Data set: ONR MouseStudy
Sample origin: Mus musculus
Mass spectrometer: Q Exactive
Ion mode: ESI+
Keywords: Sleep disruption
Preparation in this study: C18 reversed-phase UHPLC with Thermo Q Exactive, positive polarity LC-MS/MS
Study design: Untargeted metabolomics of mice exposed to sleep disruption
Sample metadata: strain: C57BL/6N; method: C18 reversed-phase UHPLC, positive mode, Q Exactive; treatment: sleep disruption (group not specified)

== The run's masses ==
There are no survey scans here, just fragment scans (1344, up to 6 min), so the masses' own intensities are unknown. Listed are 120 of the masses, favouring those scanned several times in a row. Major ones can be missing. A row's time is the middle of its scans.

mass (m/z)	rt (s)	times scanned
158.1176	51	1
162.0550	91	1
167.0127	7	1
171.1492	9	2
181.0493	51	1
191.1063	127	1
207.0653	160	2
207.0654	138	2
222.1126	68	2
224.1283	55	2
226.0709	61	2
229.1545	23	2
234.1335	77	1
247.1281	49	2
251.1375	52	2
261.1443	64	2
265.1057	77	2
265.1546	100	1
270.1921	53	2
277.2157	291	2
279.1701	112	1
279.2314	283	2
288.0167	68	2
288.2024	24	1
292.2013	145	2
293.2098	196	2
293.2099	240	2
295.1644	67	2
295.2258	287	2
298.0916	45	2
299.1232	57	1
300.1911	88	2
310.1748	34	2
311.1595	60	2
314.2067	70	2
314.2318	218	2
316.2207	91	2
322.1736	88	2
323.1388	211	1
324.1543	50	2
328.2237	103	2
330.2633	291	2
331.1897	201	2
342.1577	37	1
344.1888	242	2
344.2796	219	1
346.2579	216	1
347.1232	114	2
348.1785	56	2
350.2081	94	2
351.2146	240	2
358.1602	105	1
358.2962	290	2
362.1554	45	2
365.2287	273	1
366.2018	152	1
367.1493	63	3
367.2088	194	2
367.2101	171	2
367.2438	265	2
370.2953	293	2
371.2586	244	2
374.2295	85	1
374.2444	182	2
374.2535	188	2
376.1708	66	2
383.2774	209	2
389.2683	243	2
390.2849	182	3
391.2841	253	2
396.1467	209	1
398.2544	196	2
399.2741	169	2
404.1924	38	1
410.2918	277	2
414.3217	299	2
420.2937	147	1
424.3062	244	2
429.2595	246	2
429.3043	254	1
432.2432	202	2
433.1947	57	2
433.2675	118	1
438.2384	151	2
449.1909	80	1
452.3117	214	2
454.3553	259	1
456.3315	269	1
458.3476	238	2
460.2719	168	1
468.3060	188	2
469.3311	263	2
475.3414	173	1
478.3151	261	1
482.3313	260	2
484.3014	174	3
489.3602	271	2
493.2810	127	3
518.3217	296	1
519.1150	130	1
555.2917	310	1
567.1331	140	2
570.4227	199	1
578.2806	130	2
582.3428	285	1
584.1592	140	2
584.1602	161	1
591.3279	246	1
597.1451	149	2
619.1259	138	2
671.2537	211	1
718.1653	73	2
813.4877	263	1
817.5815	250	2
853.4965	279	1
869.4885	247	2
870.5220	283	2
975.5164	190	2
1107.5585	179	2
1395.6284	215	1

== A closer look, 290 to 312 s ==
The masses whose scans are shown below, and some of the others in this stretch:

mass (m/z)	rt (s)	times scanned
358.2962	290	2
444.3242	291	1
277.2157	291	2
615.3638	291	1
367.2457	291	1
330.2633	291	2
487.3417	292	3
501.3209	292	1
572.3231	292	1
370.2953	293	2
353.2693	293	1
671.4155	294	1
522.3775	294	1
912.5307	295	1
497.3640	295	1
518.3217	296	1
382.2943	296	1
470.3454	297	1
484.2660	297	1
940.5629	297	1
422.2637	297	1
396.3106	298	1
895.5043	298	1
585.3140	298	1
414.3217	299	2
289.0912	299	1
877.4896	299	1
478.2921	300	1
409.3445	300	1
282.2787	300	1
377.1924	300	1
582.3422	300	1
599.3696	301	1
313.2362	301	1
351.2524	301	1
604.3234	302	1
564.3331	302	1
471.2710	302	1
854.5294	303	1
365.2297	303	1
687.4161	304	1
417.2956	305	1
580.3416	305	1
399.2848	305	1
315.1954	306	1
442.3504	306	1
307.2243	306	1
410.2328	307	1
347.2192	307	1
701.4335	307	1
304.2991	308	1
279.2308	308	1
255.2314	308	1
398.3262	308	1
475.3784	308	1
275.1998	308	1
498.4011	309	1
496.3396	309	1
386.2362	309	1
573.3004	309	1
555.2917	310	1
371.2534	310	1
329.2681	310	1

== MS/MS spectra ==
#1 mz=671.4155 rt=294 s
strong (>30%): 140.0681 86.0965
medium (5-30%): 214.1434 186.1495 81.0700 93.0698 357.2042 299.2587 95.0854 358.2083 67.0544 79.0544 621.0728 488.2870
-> By mass alone: 95.0854 C7H11+, 93.0698 C7H9+, 86.0965 C5H12N+, 81.0700 C6H9+, 79.0544 C6H7+, 67.0544 C5H7+. No formula scored well. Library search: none.

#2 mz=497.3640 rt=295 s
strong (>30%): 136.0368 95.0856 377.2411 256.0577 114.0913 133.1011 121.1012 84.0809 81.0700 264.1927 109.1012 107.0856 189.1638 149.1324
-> By mass alone: 149.1324 C11H17+, 133.1011 C10H13+, 121.1012 C9H13+, 114.0913 C6H12NO+, 109.1012 C8H13+, 107.0856 C8H11+, 95.0856 C7H11+, 84.0809 C5H10N+, 81.0700 C6H9+. No formula scored well. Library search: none.

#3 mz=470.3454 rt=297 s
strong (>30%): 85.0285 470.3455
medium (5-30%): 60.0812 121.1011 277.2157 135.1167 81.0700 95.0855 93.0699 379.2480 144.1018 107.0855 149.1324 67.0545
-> acylcarnitine; CAR 19:2;O2; C26H47NO6; [M+H]+.
Peaks: 60.0812 C3H10N+; 67.0545 C5H7+; 81.0700 C6H9+; 85.0285 C4H5O2+; 93.0699 C7H9+; 95.0855 C7H11+; 107.0855 C8H11+; 121.1011 C9H13+; 135.1167 C10H15+; 144.1018 C7H14NO2+; 149.1324 C11H17+; 277.2157 C18H29O2+; 470.3455 precursor

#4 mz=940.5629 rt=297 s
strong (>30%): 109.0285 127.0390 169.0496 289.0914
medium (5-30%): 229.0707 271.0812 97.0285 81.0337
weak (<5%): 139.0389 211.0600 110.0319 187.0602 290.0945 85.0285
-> Likely formula C49H78O16 ([M+NH4]+, ion C49H82NO16+). Estimated probability 0.76.
Peaks: 81.0337 C5H5O+; 97.0285 C5H5O2+; 109.0285 C6H5O2+; 127.0390 C6H7O3+; 139.0389 C7H7O3+; 169.0496 C8H9O4+; 187.0602 C8H11O5+; 211.0600 C10H11O5+; 229.0707 C10H13O6+; 271.0812 C12H15O7+; 289.0914 C12H17O8+

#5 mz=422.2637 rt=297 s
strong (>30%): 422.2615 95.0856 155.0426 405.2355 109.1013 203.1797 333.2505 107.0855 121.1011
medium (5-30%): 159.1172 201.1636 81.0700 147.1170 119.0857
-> [M+Na]+ of C20H37N3O5; a weak lead is CCCCCCCCCCCCCC(=O)NCC(=O)NC(CC(N)=O)C(=O)O or something close to it. Estimated probability 0.50. Class: Carboxylic acids and derivatives.
Peaks: 81.0700 C6H9+; 95.0856 C7H11+; 107.0855 C8H11+; 109.1013 C8H13+; 119.0857 C9H11+; 121.1011 C9H13+; 147.1170 C11H15+; 155.0426 C4H8N2NaO3+; 159.1172 C12H15+; 201.1636 C15H21+; 203.1797 C15H23+; 333.2505 C18H34N2NaO2+ loss of C2H3NO3; 405.2355 C20H34N2NaO5+ loss of NH3; 422.2615 precursor
Structure candidates for C20H37N3O5 [M+Na]+, most likely first: CCCCCCCCCCCCCC(=O)NCC(=O)NC(CC(N)=O)C(=O)O 0.12; other 0.88

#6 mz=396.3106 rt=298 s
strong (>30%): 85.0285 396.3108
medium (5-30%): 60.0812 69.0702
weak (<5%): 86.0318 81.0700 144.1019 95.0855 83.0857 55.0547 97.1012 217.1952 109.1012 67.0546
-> The ion is C23H42NO4+. Estimated probability 1.00. Class: Fatty Acyls.
Peaks: 60.0812 C3H10N+; 69.0702 C5H9+; 85.0285 C4H5O2+; 396.3108 precursor

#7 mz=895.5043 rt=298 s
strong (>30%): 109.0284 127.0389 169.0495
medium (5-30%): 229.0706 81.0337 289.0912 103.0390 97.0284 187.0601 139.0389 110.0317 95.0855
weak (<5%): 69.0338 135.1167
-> The ion is C47H75O16+. Estimated probability 0.96.
Peaks: 69.0338 C4H5O+; 81.0337 C5H5O+; 95.0855 C7H11+; 97.0284 C5H5O2+; 103.0390 C4H7O3+; 109.0284 C6H5O2+; 127.0389 C6H7O3+; 139.0389 C7H7O3+; 169.0495 C8H9O4+; 187.0601 C8H11O5+; 229.0706 C10H13O6+; 289.0912 C12H17O8+

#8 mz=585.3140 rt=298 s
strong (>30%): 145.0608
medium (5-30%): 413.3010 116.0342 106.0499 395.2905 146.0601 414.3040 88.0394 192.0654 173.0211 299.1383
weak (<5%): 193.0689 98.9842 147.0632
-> Likely formula C25H49N2O11P ([M+H]+, ion C25H50N2O11P+). Estimated probability 0.72. Class: Carboxylic acids and derivatives.
Peaks: 88.0394 C3H6NO2+; 98.9842 H4O4P+; 106.0499 C3H8NO3+; 116.0342 C4H6NO3+; 145.0608 C5H9N2O3+; 146.0601 C9H8NO+; 173.0211 C3H10O6P+; 192.0654 C10H10NO3+; 299.1383 C17H19N2O3+
Structure candidates for C25H49N2O11P [M+H]+, most likely first: CC(C)CCCCCCCCCCCC(O)CC(=O)NCC(=O)NC(COP(=O)(O)OCC(O)CO)C(=O)O (in silico) 0.15; other 0.85

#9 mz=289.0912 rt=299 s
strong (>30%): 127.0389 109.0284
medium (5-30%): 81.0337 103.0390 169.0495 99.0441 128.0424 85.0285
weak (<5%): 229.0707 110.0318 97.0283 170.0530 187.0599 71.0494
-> The ion is C12H17O8+. Estimated probability 1.00.
Peaks: 81.0337 C5H5O+; 85.0285 C4H5O2+; 99.0441 C5H7O2+; 103.0390 C4H7O3+; 109.0284 C6H5O2+; 127.0389 C6H7O3+; 169.0495 C8H9O4+; 229.0707 C10H13O6+ loss of C2H4O2

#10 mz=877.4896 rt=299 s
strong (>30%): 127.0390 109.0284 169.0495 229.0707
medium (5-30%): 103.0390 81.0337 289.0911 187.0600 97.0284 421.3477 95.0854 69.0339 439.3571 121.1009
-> The ion is C47H73O15+. Estimated probability 0.98.
Peaks: 69.0339 C4H5O+; 81.0337 C5H5O+; 95.0854 C7H11+; 97.0284 C5H5O2+; 103.0390 C4H7O3+; 109.0284 C6H5O2+; 121.1009 C9H13+; 127.0390 C6H7O3+; 169.0495 C8H9O4+; 187.0600 C8H11O5+; 229.0707 C10H13O6+; 289.0911 C12H17O8+; 421.3477 C30H45O+; 439.3571 C30H47O2+

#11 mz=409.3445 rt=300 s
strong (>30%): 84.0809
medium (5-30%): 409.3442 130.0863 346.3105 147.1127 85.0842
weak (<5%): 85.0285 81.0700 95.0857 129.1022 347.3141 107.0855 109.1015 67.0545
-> Likely formula C24H44N2O3 ([M+H]+, ion C24H45N2O3+). Estimated probability 0.98. Class: Carboxylic acids and derivatives.
Peaks: 84.0809 C5H10N+; 130.0863 C6H12NO2+; 147.1127 C6H15N2O2+; 346.3105 C23H40NO+ loss of CH5NO2; 409.3442 precursor

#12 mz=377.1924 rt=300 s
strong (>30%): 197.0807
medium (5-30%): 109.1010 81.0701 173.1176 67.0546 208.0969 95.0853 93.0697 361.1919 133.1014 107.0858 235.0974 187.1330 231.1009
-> [M+Na]+ of C19H30O6, probably CC(=O)OC1C(O)C(C)(O)C(C=CC(=O)O)C2(C)CCCC(C)(C)C12. Estimated probability 0.79.
Peaks: 67.0546 C5H7+; 81.0701 C6H9+; 93.0697 C7H9+; 95.0853 C7H11+; 107.0858 C8H11+; 109.1010 C8H13+; 133.1014 C10H13+; 173.1176 C9H17O3+; 187.1330 C10H19O3+; 197.0807 C10H13O4+; 235.0974 C13H15O4+
Structure candidates for C19H30O6 [M+Na]+, most likely first: CC(=O)OC1C(O)C(C)(O)C(C=CC(=O)O)C2(C)CCCC(C)(C)C12 0.79; other 0.21

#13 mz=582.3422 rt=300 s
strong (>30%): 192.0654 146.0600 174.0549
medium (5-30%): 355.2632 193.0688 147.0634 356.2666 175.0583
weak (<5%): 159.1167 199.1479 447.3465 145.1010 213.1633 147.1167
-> Likely formula C34H47NO7 ([M+H]+, ion C34H48NO7+). Estimated probability 0.96.
Peaks: 146.0600 C9H8NO+; 174.0549 C10H8NO2+; 192.0654 C10H10NO3+; 355.2632 C24H35O2+
Structure candidates for C34H47NO7 [M+H]+, most likely first: CC(CCC(=O)O)C1CCC2C3C(O)CC4CC(OC(=O)CC5C(=O)Nc6ccccc65)CCC4(C)C3CC(O)C12C (in silico) 0.17; other 0.83

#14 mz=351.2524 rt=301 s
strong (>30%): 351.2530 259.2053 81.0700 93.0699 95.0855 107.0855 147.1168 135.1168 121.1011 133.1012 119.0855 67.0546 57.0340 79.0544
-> The ion is C21H35O4+. Estimated probability 1.00.
Peaks: 57.0340 C3H5O+; 67.0546 C5H7+; 79.0544 C6H7+; 81.0700 C6H9+; 93.0699 C7H9+; 95.0855 C7H11+; 107.0855 C8H11+; 119.0855 C9H11+; 121.1011 C9H13+; 133.1012 C10H13+; 135.1168 C10H15+; 147.1168 C11H15+; 259.2053 C18H27O+ loss of C3H8O3; 351.2530 precursor

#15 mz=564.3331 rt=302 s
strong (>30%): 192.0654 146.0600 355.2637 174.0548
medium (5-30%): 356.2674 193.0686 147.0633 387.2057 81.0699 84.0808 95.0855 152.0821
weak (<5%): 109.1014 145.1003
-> Elutes with scan 13, and the two masses fit one molecule, C34H47NO7, as [M+H]+ there and [M+H-H2O]+ here. That would make the ion C34H46NO6+.
Peaks: 81.0699 C6H9+; 84.0808 C5H10N+; 95.0855 C7H11+; 109.1014 C8H13+; 145.1003 C11H13+; 146.0600 C9H8NO+; 174.0548 C10H8NO2+; 192.0654 C10H10NO3+; 355.2637 C24H35O2+
Structure candidates for C34H45NO6 [M+H]+, most likely first: CC(CCC(=O)O)C1CCC2C3C(=O)CC4CC(OC(=O)CC5C(=O)Nc6ccccc65)CCC4(C)C3CCC12C (in silico) 0.14; CC(CCC(=O)O)C1CCC2C3CCC4CC(OC(=O)CC5C(=O)Nc6ccccc65)CCC4(C)C3CC(=O)C12C (in silico) 0.05; other 0.81

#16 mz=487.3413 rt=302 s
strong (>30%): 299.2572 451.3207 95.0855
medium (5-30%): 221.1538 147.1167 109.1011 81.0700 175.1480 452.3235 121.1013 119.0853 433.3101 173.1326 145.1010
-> Level 4: C30H47O5+.
Peaks: 81.0700 C6H9+; 95.0855 C7H11+; 109.1011 C8H13+; 119.0853 C9H11+; 121.1013 C9H13+; 145.1010 C11H13+; 147.1167 C11H15+; 173.1326 C13H17+; 175.1480 C13H19+; 221.1538 C14H21O2+; 299.2572 C18H35O3+; 433.3101 C30H41O2+ loss of 3 H2O; 451.3207 C30H43O3+ loss of 2 H2O

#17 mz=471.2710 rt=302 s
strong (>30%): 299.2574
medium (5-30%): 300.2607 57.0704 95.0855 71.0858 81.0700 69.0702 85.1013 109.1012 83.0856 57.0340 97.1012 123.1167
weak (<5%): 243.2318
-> Lipid LPG 15:0 (C21H43O9P, [M+H]+); chains and positions are not fixed. Estimated probability 0.92.
Peaks: 57.0340 C3H5O+; 57.0704 C4H9+; 69.0702 C5H9+; 71.0858 C5H11+; 81.0700 C6H9+; 83.0856 C6H11+; 85.1013 C6H13+; 95.0855 C7H11+; 97.1012 C7H13+; 109.1012 C8H13+; 123.1167 C9H15+; 299.2574 C18H35O3+

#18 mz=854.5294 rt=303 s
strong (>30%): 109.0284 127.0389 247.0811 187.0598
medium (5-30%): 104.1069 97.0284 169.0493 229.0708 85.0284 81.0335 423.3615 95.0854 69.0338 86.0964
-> By mass alone: 109.0284 C6H5O2+, 104.1069 C5H14NO+, 97.0284 C5H5O2+, 95.0854 C7H11+, 86.0964 C5H12N+, 85.0284 C4H5O2+, 81.0335 C5H5O+, 69.0338 C4H5O+. No formula scored well. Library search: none.

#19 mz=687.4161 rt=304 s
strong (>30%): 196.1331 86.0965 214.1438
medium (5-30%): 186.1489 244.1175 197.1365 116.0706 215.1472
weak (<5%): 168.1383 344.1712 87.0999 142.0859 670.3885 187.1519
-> Likely formula C33H55N3O11 ([M+NH4]+, ion C33H59N4O11+). Estimated probability 0.94. Class: Peptidomimetics.
Peaks: 86.0965 C5H12N+; 116.0706 C5H10NO2+; 168.1383 C10H18NO+; 186.1489 C10H20NO2+; 196.1331 C11H18NO2+; 214.1438 C11H20NO3+; 244.1175 C11H18NO5+; 344.1712 C16H26NO7+
Structure candidates for C33H55N3O11 [M+NH4]+, most likely first: CC(C)C1OC(=O)C(C(C)C)N(C)C(=O)C(C(C)C)OC(=O)C(C(C)C(=O)O)N(C)C(=O)C(C(C)C)OC(=O)C(C(C)C)N(C)C1=O (in silico) 0.20; CC(C)C1OC(=O)C(C(C)C)N(C)C(=O)C(C(C)C)OC(=O)C(C(C)C)N(C)C(=O)C(C(C)C(=O)O)OC(=O)C(C(C)C)N(C)C1=O (in silico) 0.03; other 0.77

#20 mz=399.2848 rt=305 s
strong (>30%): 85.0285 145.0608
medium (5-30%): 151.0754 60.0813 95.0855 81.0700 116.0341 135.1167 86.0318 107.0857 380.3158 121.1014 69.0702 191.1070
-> The ion is C21H39N2O5+. Another ion of the same compound would help confirm this. Estimated probability 0.96.
Peaks: 60.0813 C3H10N+; 69.0702 C5H9+; 81.0700 C6H9+; 85.0285 C4H5O2+; 95.0855 C7H11+; 107.0857 C8H11+; 116.0341 C4H6NO3+; 121.1014 C9H13+; 135.1167 C10H15+; 145.0608 C5H9N2O3+; 151.0754 C9H11O2+; 191.1070 C12H15O2+

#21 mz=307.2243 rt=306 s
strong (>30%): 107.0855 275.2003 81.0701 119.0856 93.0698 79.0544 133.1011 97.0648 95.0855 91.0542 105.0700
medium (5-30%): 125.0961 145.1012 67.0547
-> The ion is C19H31O3+. Estimated probability 1.00.
Peaks: 67.0547 C5H7+; 79.0544 C6H7+; 81.0701 C6H9+; 91.0542 C7H7+; 93.0698 C7H9+; 95.0855 C7H11+; 97.0648 C6H9O+; 105.0700 C8H9+; 107.0855 C8H11+; 119.0856 C9H11+; 125.0961 C8H13O+; 133.1011 C10H13+; 145.1012 C11H13+; 275.2003 C18H27O2+ loss of CH4O

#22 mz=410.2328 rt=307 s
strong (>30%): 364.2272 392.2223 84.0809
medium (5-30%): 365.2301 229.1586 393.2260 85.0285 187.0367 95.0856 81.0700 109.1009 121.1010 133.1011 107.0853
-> Best ion formula, uncertain: C25H32NO4+. Estimated probability 0.50.
Peaks: 81.0700 C6H9+; 84.0809 C5H10N+; 85.0285 C4H5O2+; 95.0856 C7H11+; 107.0853 C8H11+; 109.1009 C8H13+; 121.1010 C9H13+; 133.1011 C10H13+; 229.1586 C16H21O+; 364.2272 C24H30NO2+ loss of CH2O2; 392.2223 C25H30NO3+ loss of H2O

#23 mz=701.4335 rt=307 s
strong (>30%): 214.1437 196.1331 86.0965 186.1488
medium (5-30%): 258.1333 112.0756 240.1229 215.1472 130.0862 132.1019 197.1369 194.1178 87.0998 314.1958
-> Likely formula C34H57N3O11 ([M+NH4]+, ion C34H61N4O11+). Estimated probability 0.95.
Peaks: 86.0965 C5H12N+; 112.0756 C6H10NO+; 130.0862 C6H12NO2+; 132.1019 C6H14NO2+; 186.1488 C10H20NO2+; 194.1178 C11H16NO2+; 196.1331 C11H18NO2+; 214.1437 C11H20NO3+; 240.1229 C12H18NO4+; 258.1333 C12H20NO5+; 314.1958 C16H28NO5+
Structure candidates for C34H57N3O11 [M+NH4]+, most likely first: CCC(C(=O)O)C1C(=O)OC(C(C)C)C(=O)N(C)C(C(C)C)C(=O)OC(C(C)C)C(=O)N(C)C(C(C)C)C(=O)OC(C(C)C)C(=O)N1C (in silico) 0.06; CC(C)C1OC(=O)C(C(C)C)N(C)C(=O)C(C(C)C)OC(=O)C(C(C)CC(=O)O)N(C)C(=O)C(C(C)C)OC(=O)C(C(C)C)N(C)C1=O (in silico) 0.04; CCC(C(=O)O)C1OC(=O)C(C(C)C)N(C)C(=O)C(C(C)C)OC(=O)C(C(C)C)N(C)C(=O)C(C(C)C)OC(=O)C(C(C)C)N(C)C1=O (in silico) 0.03; other 0.87

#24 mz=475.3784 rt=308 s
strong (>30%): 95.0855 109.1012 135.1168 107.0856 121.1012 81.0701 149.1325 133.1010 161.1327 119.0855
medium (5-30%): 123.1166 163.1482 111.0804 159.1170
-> The ion is C30H51O4+. Estimated probability 1.00.
Peaks: 81.0701 C6H9+; 95.0855 C7H11+; 107.0856 C8H11+; 109.1012 C8H13+; 111.0804 C7H11O+; 119.0855 C9H11+; 121.1012 C9H13+; 123.1166 C9H15+; 133.1010 C10H13+; 135.1168 C10H15+; 149.1325 C11H17+; 159.1170 C12H15+; 161.1327 C12H17+; 163.1482 C12H19+

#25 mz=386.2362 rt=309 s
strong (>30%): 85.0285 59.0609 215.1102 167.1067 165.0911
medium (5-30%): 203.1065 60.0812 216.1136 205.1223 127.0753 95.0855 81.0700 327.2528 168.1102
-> By mass alone: 127.0753 C7H11O2+, 95.0855 C7H11+, 85.0285 C4H5O2+, 81.0700 C6H9+, 60.0812 C3H10N+, 59.0609 C2H7N2+. No formula scored well. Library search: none.

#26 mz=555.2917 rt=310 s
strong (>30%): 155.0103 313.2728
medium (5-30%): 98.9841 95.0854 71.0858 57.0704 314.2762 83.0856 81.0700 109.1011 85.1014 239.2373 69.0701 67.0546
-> Probably LPI 16:0, C25H49O12P, as [M+H-H2O]+. Estimated probability 0.82.
Peaks: 57.0704 C4H9+; 67.0546 C5H7+; 69.0701 C5H9+; 71.0858 C5H11+; 81.0700 C6H9+; 83.0856 C6H11+; 85.1014 C6H13+; 95.0854 C7H11+; 98.9841 H4O4P+; 109.1011 C8H13+; 155.0103 C3H8O5P+; 239.2373 C16H31O+; 313.2728 C19H37O3+

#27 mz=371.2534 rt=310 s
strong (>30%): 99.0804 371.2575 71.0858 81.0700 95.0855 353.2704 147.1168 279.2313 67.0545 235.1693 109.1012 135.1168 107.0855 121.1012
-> By mass alone: 147.1168 C11H15+, 135.1168 C10H15+, 121.1012 C9H13+, 109.1012 C8H13+, 107.0855 C8H11+, 99.0804 C6H11O+, 95.0855 C7H11+, 81.0700 C6H9+, 71.0858 C5H11+, 67.0545 C5H7+. No formula scored well. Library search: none. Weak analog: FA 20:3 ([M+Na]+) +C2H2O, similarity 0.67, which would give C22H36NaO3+.

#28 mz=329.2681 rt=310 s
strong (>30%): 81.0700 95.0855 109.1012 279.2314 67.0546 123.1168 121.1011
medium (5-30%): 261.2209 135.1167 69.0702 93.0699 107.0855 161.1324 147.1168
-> Likely formula C19H36O4 ([M+H]+, ion C19H37O4+). Estimated probability 0.86.
Peaks: 67.0546 C5H7+; 69.0702 C5H9+; 81.0700 C6H9+; 93.0699 C7H9+; 95.0855 C7H11+; 107.0855 C8H11+; 109.1012 C8H13+; 121.1011 C9H13+; 123.1168 C9H15+; 135.1167 C10H15+; 147.1168 C11H15+; 161.1324 C12H17+; 261.2209 C18H29O+; 279.2314 C18H31O2+

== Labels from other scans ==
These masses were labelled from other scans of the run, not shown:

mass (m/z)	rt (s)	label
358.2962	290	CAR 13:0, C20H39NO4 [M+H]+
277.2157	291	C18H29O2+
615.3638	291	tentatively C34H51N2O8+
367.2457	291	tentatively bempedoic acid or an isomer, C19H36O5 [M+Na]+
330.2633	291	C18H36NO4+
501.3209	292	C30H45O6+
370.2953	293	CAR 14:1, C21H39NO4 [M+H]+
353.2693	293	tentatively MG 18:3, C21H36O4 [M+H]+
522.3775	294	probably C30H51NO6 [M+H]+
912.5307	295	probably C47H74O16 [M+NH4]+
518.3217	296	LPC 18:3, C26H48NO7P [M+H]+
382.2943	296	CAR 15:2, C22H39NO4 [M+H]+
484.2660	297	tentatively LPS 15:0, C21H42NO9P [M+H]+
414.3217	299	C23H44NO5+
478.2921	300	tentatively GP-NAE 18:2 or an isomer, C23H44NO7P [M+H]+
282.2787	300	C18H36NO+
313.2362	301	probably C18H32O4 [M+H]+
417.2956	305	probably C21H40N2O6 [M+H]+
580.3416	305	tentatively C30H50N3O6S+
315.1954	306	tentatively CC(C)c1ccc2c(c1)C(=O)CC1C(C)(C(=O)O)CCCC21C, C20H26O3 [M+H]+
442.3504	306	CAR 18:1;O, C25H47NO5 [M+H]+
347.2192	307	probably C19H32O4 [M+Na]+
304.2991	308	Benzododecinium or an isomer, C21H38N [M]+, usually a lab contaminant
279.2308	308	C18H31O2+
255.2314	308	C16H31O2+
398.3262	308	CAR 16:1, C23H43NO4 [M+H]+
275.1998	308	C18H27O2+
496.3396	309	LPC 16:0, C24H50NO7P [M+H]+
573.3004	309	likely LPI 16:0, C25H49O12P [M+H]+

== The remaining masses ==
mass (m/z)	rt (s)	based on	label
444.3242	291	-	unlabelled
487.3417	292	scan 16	C30H47O5+
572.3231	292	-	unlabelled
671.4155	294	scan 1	unlabelled
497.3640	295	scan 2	unlabelled
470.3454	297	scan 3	CAR 19:2;O2, C26H47NO6 [M+H]+
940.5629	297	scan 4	probably C49H78O16 [M+NH4]+
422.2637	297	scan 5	tentatively CCCCCCCCCCCCCC(=O)NCC(=O)NC(CC(N)=O)C(=O)O or an isomer, C20H37N3O5 [M+Na]+
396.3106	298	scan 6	C23H42NO4+
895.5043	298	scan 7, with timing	probably [M+H]+ of the molecule that gives 912.5307 (C47H74O16)
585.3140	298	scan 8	probably C25H49N2O11P [M+H]+
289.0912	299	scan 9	C12H17O8+
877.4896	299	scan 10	C47H73O15+
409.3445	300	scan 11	probably C24H44N2O3 [M+H]+
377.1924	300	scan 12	likely CC(=O)OC1C(O)C(C)(O)C(C=CC(=O)O)C2(C)CCCC(C)(C)C12, C19H30O6 [M+Na]+
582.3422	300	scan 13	probably C34H47NO7 [M+H]+
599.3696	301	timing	probably [M+NH4]+ of the molecule that gives 582.3422 (C34H47NO7)
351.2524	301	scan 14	C21H35O4+
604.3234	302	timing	probably [M+Na]+ of the molecule that gives 582.3422 (C34H47NO7)
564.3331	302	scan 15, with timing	probably [M+H-H2O]+ of the molecule that gives 582.3422 (C34H47NO7)
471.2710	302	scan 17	LPG 15:0, C21H43O9P [M+H]+
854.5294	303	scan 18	unlabelled
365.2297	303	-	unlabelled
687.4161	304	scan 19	probably C33H55N3O11 [M+NH4]+
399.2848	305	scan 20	probably C21H39N2O5+
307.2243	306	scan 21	C19H31O3+
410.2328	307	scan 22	tentatively C25H32NO4+
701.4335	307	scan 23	probably C34H57N3O11 [M+NH4]+
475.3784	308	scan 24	C30H51O4+
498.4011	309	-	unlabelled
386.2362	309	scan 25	unlabelled
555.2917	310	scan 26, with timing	probably [M+H-H2O]+ of the molecule that gives 573.3004 (likely LPI 16:0)
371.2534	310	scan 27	unlabelled
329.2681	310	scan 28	probably C19H36O4 [M+H]+

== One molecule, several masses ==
- At 295 s, 2 masses probably come from one molecule, C47H74O16: 912.5307 [M+NH4]+ and 895.5043 [M+H]+.
- At 300 s, 4 masses probably come from one molecule, C34H47NO7: 582.3422 [M+H]+, 604.3234 [M+Na]+, 599.3696 [M+NH4]+ and 564.3331 [M+H-H2O]+.
- At 309 s, 2 masses probably come from one molecule, likely LPI 16:0 (C25H49O12P): 573.3004 [M+H]+ and 555.2917 [M+H-H2O]+.